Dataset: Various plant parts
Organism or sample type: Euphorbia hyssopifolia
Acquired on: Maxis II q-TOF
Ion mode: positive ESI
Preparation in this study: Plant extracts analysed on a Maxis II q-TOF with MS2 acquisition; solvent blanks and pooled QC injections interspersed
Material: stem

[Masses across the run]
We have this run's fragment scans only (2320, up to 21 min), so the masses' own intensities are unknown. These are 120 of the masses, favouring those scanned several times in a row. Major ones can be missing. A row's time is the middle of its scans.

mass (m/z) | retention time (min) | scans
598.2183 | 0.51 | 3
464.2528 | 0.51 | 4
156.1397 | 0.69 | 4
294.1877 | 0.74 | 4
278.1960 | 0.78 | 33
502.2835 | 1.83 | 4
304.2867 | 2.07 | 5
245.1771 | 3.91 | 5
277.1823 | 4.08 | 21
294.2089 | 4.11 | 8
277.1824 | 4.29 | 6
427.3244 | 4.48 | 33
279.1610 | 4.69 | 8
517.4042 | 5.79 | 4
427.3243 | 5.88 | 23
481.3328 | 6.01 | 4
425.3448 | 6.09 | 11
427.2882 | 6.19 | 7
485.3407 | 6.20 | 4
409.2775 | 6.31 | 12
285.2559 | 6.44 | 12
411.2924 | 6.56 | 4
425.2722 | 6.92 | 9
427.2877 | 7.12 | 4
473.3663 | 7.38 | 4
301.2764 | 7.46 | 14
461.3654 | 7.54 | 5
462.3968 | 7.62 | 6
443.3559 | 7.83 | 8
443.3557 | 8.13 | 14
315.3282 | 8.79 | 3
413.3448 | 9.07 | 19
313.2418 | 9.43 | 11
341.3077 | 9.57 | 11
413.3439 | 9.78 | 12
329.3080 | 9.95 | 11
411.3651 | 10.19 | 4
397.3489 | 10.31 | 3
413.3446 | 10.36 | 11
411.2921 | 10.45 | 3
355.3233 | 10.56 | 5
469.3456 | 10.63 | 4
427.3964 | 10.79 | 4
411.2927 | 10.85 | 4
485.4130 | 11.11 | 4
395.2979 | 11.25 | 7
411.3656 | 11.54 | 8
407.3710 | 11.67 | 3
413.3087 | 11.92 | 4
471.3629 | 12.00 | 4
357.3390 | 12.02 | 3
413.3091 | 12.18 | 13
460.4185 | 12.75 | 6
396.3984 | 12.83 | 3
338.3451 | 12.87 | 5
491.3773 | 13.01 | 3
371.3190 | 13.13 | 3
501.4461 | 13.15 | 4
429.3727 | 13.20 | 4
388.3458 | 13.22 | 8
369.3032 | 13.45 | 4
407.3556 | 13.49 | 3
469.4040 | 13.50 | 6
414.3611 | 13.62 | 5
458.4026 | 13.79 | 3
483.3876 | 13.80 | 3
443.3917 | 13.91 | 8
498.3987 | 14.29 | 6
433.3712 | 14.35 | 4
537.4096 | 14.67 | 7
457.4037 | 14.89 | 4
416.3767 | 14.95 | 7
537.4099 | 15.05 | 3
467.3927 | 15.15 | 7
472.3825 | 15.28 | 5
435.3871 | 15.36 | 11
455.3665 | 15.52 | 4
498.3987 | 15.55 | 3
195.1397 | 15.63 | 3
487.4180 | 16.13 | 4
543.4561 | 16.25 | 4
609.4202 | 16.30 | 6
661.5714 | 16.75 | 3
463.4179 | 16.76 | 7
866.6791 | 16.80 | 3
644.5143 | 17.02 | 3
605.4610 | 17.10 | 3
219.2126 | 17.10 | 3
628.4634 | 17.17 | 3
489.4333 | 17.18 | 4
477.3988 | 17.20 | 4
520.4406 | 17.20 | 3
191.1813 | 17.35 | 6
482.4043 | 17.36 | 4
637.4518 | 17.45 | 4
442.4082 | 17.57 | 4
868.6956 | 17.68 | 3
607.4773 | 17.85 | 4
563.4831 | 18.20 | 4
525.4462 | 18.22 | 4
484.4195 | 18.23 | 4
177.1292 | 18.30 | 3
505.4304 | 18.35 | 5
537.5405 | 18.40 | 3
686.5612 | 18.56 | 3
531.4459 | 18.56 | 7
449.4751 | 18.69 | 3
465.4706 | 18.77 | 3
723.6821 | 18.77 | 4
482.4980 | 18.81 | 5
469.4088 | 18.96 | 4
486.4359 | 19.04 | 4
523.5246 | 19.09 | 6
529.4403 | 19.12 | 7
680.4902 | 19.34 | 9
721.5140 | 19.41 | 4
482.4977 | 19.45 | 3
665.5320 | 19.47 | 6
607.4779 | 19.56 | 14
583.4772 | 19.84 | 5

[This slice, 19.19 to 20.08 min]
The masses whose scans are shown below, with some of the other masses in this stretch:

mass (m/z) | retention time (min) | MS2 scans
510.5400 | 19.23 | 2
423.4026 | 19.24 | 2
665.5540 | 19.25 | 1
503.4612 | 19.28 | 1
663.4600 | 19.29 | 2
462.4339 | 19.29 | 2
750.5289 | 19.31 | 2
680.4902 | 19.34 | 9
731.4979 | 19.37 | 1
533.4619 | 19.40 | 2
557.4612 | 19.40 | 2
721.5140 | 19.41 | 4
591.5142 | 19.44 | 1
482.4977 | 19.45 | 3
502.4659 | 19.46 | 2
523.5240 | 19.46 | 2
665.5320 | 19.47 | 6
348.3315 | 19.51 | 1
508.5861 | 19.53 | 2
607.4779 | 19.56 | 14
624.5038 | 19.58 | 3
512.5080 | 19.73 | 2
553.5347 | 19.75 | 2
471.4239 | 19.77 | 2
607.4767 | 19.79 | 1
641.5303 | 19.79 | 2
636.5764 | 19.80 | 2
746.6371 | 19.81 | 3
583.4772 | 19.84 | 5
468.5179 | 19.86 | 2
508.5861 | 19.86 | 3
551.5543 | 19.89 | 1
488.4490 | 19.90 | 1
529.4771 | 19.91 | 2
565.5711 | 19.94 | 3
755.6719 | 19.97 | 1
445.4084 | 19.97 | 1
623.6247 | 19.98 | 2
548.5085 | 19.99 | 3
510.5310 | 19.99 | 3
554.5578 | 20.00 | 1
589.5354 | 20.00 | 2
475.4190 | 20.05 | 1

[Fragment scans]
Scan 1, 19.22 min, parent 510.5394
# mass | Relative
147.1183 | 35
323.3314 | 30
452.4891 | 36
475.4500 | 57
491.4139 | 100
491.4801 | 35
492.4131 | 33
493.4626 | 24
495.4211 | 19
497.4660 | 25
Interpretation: No confident formula. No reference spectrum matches.

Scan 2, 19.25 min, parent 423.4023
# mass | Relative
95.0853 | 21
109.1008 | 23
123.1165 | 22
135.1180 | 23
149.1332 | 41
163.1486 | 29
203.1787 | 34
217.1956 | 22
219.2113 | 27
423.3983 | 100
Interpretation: Ion formula probably C31H51+. Estimated probability 0.81.

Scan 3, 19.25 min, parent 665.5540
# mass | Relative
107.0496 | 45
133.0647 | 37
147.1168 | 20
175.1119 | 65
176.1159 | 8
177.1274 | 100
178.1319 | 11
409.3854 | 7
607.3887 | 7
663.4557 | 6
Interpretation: Fragments with one fitting formula: 107.0496 C7H7O+. No confident formula. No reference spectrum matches.

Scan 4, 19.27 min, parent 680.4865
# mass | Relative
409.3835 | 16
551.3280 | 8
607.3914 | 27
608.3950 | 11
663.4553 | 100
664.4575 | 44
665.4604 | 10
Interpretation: Losses from the precursor: NH3 to 663.4553. Ion formula probably C42H67NO4P+. This ion alone may not settle the call. Estimated probability 0.84.

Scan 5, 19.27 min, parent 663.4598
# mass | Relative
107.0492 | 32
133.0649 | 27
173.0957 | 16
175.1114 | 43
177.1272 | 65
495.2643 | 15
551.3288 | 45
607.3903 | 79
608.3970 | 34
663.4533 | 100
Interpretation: Losses from the precursor: C4H8 to 607.3903. Peaks explained: 607.3903 C38H56O4P+, 177.1272 C12H17O+. Tentatively Tris(2,4-di-tert-butylphenyl)phosphate, CC(C)(C)c1ccc(OP(=O)(Oc2ccc(C(C)(C)C)cc2C(C)(C)C)Oc2ccc(C(C)(C)C)cc2C(C)(C)C)c(C(C)(C)C)c1 (C42H63O4P, [M+H]+). Estimated probability 0.50.
Chance of each structure for C42H63O4P [M+H]+: Tris(2,4-di-tert-butylphenyl)phosphate, CC(C)(C)c1ccc(OP(=O)(Oc2ccc(C(C)(C)C)cc2C(C)(C)C)Oc2ccc(C(C)(C)C)cc2C(C)(C)C)c(C(C)(C)C)c1: 50%; tris[2,4-bis(2-methylpropyl)phenyl] phosphate, CC(C)Cc1ccc(OP(=O)(Oc2ccc(CC(C)C)cc2CC(C)C)Oc2ccc(CC(C)C)cc2CC(C)C)c(CC(C)C)c1: 6%; tris(2,3-ditert-butylphenyl) phosphate, CC(C)(C)c1cccc(OP(=O)(Oc2cccc(C(C)(C)C)c2C(C)(C)C)Oc2cccc(C(C)(C)C)c2C(C)(C)C)c1C(C)(C)C: 4%; tris(2,6-ditert-butylphenyl) phosphate, CC(C)(C)c1cccc(C(C)(C)C)c1OP(=O)(Oc1c(C(C)(C)C)cccc1C(C)(C)C)Oc1c(C(C)(C)C)cccc1C(C)(C)C: 4%; something else: 36%

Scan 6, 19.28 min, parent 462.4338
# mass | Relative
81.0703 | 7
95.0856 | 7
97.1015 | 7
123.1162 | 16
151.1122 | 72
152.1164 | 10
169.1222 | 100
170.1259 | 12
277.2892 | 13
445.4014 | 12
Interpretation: C30H56NO2+; most likely C30H52O2 as [M+NH4]+. No structure assigned. Estimated probability 0.75.

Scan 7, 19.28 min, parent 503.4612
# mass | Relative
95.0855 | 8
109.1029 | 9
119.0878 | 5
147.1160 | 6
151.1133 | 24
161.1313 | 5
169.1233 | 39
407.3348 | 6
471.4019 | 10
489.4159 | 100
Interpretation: Ion formula probably C32H59N2O2+. This ion alone may not settle the call. Some main peaks are unassigned, so the spectrum may be mixed.

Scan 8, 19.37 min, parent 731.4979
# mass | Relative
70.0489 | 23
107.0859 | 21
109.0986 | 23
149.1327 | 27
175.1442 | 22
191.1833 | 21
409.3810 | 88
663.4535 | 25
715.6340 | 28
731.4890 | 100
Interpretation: Fragments with one fitting formula: 107.0859 C8H11+. No confident formula. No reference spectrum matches.

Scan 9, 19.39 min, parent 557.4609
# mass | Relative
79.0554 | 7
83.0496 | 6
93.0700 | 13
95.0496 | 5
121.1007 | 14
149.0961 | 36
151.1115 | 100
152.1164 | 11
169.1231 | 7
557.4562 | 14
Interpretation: Ion formula probably C36H61O4+. A better scan would help confirm this. Estimated probability 0.88.

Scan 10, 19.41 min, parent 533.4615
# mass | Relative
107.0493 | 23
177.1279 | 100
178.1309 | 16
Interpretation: Ion formula probably C34H61O4+. A better scan would help confirm this. Estimated probability 0.68.

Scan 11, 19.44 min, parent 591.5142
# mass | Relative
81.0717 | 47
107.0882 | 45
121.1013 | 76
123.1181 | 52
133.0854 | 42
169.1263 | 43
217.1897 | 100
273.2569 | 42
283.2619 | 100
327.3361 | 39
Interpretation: Ion formula probably C36H67N2O4+.

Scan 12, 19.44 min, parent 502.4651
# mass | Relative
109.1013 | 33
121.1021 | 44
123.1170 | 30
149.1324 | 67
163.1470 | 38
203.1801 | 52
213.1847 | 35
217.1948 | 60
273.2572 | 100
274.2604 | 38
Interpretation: Peaks explained: 273.2572 C20H33+, 217.1948 C16H25+. Ion formula probably C33H60NO2+. Estimated probability 0.77.

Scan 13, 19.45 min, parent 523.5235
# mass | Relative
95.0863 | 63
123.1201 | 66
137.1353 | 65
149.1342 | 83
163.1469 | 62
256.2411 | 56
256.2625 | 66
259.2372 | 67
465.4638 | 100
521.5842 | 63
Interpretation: The ion is C33H67N2O2+. This ion alone may not settle the call.

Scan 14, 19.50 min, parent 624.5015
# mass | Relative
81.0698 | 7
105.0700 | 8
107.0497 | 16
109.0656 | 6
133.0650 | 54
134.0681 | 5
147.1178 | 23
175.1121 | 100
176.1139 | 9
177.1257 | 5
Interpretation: Assigned ions: 175.1121 C12H15O+, 133.0650 C9H9O+. Ion formula probably C40H66NO4+. Estimated probability 0.61.

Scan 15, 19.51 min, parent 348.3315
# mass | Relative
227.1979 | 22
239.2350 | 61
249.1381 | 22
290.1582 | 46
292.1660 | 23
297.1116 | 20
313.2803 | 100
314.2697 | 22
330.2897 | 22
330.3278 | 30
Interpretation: No confident formula. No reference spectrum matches.

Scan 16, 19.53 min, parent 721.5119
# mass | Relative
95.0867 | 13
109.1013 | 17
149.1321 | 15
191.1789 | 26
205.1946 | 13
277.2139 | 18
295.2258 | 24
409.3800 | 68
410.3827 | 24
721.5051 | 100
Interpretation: Ion formula probably C44H70N2O4P+. This ion alone may not settle the call.

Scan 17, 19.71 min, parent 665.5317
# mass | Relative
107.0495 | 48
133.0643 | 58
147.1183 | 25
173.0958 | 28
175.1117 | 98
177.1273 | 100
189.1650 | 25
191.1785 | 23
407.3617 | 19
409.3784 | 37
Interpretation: Fragments with one fitting formula: 107.0495 C7H7O+. No confident formula. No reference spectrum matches.

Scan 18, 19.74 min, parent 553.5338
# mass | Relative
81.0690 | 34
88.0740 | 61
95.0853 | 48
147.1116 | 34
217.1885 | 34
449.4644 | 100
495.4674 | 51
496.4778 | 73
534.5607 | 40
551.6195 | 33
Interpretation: The ion is C34H69N2O3+. This ion alone may not settle the call.

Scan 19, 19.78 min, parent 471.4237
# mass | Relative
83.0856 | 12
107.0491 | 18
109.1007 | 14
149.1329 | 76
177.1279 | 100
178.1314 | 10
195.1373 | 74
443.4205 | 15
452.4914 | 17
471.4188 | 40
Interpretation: Formula candidates: C32H55O2+, score 0.85. Assuming C32H55O2+: fragment formulas: 195.1373 C12H19O2+, 177.1279 C12H17O+, 109.1007 C8H13+, 107.0491 C7H7O+, 83.0856 C6H11+. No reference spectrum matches.

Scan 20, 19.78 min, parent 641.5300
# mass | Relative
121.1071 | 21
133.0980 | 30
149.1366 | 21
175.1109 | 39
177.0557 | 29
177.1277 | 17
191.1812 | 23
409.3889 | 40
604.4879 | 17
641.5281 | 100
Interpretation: Ion formula probably C43H70NaO2+. This ion alone may not settle the call.

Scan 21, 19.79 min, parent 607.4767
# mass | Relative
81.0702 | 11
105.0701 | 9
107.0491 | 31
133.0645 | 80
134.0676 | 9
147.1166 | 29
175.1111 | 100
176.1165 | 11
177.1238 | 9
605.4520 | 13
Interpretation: Fragments with one fitting formula: 107.0491 C7H7O+, 105.0701 C8H9+, 81.0702 C6H9+. No confident formula. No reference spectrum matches.

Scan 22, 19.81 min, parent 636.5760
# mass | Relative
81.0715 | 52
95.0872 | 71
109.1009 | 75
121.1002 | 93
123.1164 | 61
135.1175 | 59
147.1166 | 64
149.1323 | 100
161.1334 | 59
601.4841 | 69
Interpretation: C43H74NO2+; most likely C43H70O2 as [M+NH4]+. No structure assigned. A better scan would help confirm this. Estimated probability 0.91.

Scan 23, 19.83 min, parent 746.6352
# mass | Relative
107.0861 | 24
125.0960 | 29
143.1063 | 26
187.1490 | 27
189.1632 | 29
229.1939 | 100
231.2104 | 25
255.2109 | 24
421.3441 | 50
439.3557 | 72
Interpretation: Fragment formulas: 229.1939 C17H25+, 189.1632 C14H21+, 187.1490 C14H19+, 125.0960 C8H13O+. Ion formula probably C46H84NO6+. Estimated probability 0.65.

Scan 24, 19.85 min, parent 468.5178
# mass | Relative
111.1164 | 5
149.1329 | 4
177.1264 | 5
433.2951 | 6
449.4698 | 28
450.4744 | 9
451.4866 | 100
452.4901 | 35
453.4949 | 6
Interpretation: Losses from the precursor: NH3 to 451.4866. Assigned ions: 451.4866 C31H63O+, 111.1164 C8H15+. C31H66NO+; most likely C31H62O as [M+NH4]+. No structure assigned. Estimated probability 0.84.

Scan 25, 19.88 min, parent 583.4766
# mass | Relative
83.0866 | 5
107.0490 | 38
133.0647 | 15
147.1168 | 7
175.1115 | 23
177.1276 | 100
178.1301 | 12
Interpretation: Fragments with one fitting formula: 107.0490 C7H7O+. Formula candidates: C38H63O4+, score 0.80. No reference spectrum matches.

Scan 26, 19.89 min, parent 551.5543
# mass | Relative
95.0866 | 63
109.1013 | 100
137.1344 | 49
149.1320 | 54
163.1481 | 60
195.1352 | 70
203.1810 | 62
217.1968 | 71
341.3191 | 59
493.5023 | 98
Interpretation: Fragments with one fitting formula: 109.1013 C8H13+. No confident formula. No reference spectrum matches.

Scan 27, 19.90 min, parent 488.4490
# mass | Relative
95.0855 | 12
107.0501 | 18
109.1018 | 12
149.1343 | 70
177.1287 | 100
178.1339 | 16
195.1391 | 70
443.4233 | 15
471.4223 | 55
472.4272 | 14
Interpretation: Losses from the precursor: CH3NO to 443.4233. Ion formula probably C32H58NO2+. A better scan would help confirm this.

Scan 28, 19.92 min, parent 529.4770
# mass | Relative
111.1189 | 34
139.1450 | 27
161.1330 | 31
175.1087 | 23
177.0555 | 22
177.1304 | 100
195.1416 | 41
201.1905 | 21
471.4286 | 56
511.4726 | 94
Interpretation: Fragments with one fitting formula: 161.1330 C12H17+. No confident formula. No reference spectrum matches.

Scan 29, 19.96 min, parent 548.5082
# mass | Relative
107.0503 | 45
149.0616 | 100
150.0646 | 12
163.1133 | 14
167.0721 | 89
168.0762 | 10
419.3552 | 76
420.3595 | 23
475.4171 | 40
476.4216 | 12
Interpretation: The ion is C35H66NO3+. A better scan would help confirm this.

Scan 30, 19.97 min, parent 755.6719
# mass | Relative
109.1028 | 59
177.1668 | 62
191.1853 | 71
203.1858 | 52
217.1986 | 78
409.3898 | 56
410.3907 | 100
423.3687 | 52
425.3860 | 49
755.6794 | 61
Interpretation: No confident formula. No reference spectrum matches.

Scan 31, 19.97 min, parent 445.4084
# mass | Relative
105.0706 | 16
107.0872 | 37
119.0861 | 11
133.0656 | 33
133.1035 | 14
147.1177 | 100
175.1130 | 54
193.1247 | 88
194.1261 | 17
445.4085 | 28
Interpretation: Fragments with one fitting formula: 119.0861 C9H11+, 105.0706 C8H9+. No confident formula. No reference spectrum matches.

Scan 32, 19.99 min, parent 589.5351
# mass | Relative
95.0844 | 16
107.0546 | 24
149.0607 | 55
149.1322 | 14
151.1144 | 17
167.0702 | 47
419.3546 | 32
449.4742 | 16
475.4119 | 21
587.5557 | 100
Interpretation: No confident formula. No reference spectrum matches.

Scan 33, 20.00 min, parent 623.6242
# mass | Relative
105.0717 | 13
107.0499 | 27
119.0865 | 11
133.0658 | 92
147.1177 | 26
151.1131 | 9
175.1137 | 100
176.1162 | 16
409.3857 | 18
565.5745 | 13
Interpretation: Fragments with one fitting formula: 107.0499 C7H7O+. No confident formula. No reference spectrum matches.

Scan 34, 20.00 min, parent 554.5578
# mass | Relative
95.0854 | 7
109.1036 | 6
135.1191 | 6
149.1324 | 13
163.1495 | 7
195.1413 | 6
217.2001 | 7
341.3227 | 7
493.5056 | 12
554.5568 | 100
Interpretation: Fragments with one fitting formula: 95.0854 C7H11+. No confident formula. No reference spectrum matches.

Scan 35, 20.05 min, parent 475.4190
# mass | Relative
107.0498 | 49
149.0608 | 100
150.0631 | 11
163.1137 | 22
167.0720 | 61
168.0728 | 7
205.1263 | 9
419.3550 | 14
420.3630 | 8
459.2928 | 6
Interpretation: The ion is C31H55O3+. A better scan would help confirm this.

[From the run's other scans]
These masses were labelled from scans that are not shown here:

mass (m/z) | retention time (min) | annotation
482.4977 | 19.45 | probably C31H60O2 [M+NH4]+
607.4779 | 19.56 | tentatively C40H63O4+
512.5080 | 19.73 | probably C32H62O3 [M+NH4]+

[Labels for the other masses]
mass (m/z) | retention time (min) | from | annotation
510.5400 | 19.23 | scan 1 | not assigned
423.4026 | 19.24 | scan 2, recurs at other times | tentatively C31H51+ (perhaps background, or a peak's tail)
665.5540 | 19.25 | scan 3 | not assigned
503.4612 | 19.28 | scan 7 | tentatively C32H59N2O2+ (the spectrum may be mixed)
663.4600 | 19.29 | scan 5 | tentatively Tris(2,4-di-tert-butylphenyl)phosphate, C42H63O4P [M+H]+, usually a lab contaminant
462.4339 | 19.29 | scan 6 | probably C30H52O2 [M+NH4]+
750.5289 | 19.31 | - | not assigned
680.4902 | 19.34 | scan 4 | tentatively C42H67NO4P+
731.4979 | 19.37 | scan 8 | not assigned
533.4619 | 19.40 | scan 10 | tentatively C34H61O4+
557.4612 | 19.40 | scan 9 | tentatively C36H61O4+
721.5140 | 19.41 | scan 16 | tentatively C44H70N2O4P+
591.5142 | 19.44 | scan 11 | tentatively C36H67N2O4+
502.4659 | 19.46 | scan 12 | tentatively C33H60NO2+
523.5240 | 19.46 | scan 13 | probably C33H67N2O2+
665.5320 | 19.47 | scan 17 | not assigned
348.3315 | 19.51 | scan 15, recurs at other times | not assigned (perhaps background, or a peak's tail)
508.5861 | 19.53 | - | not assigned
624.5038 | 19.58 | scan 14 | tentatively C40H66NO4+
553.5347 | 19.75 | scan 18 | probably C34H69N2O3+
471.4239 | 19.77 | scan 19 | not assigned
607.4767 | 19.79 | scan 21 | not assigned
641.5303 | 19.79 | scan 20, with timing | probably [M+Na]+ of the molecule that gives 636.5764 (C43H70O2)
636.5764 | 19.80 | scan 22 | probably C43H70O2 [M+NH4]+
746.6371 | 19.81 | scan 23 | tentatively C46H84NO6+
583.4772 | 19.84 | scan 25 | not assigned
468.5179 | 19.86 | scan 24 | probably C31H62O [M+NH4]+
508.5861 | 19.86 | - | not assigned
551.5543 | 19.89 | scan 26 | not assigned
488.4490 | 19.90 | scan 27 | tentatively C32H58NO2+
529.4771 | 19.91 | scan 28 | not assigned
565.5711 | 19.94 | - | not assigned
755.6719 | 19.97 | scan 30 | not assigned
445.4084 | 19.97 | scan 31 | not assigned
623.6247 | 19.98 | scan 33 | not assigned
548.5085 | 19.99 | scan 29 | probably C35H66NO3+
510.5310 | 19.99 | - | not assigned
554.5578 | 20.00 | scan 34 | not assigned
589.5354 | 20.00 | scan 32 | not assigned
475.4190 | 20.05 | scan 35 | probably C31H55O3+

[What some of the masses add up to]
- At 19.80 min, 2 masses probably come from one molecule, C43H70O2: 636.5764 [M+NH4]+ and 641.5303 [M+Na]+.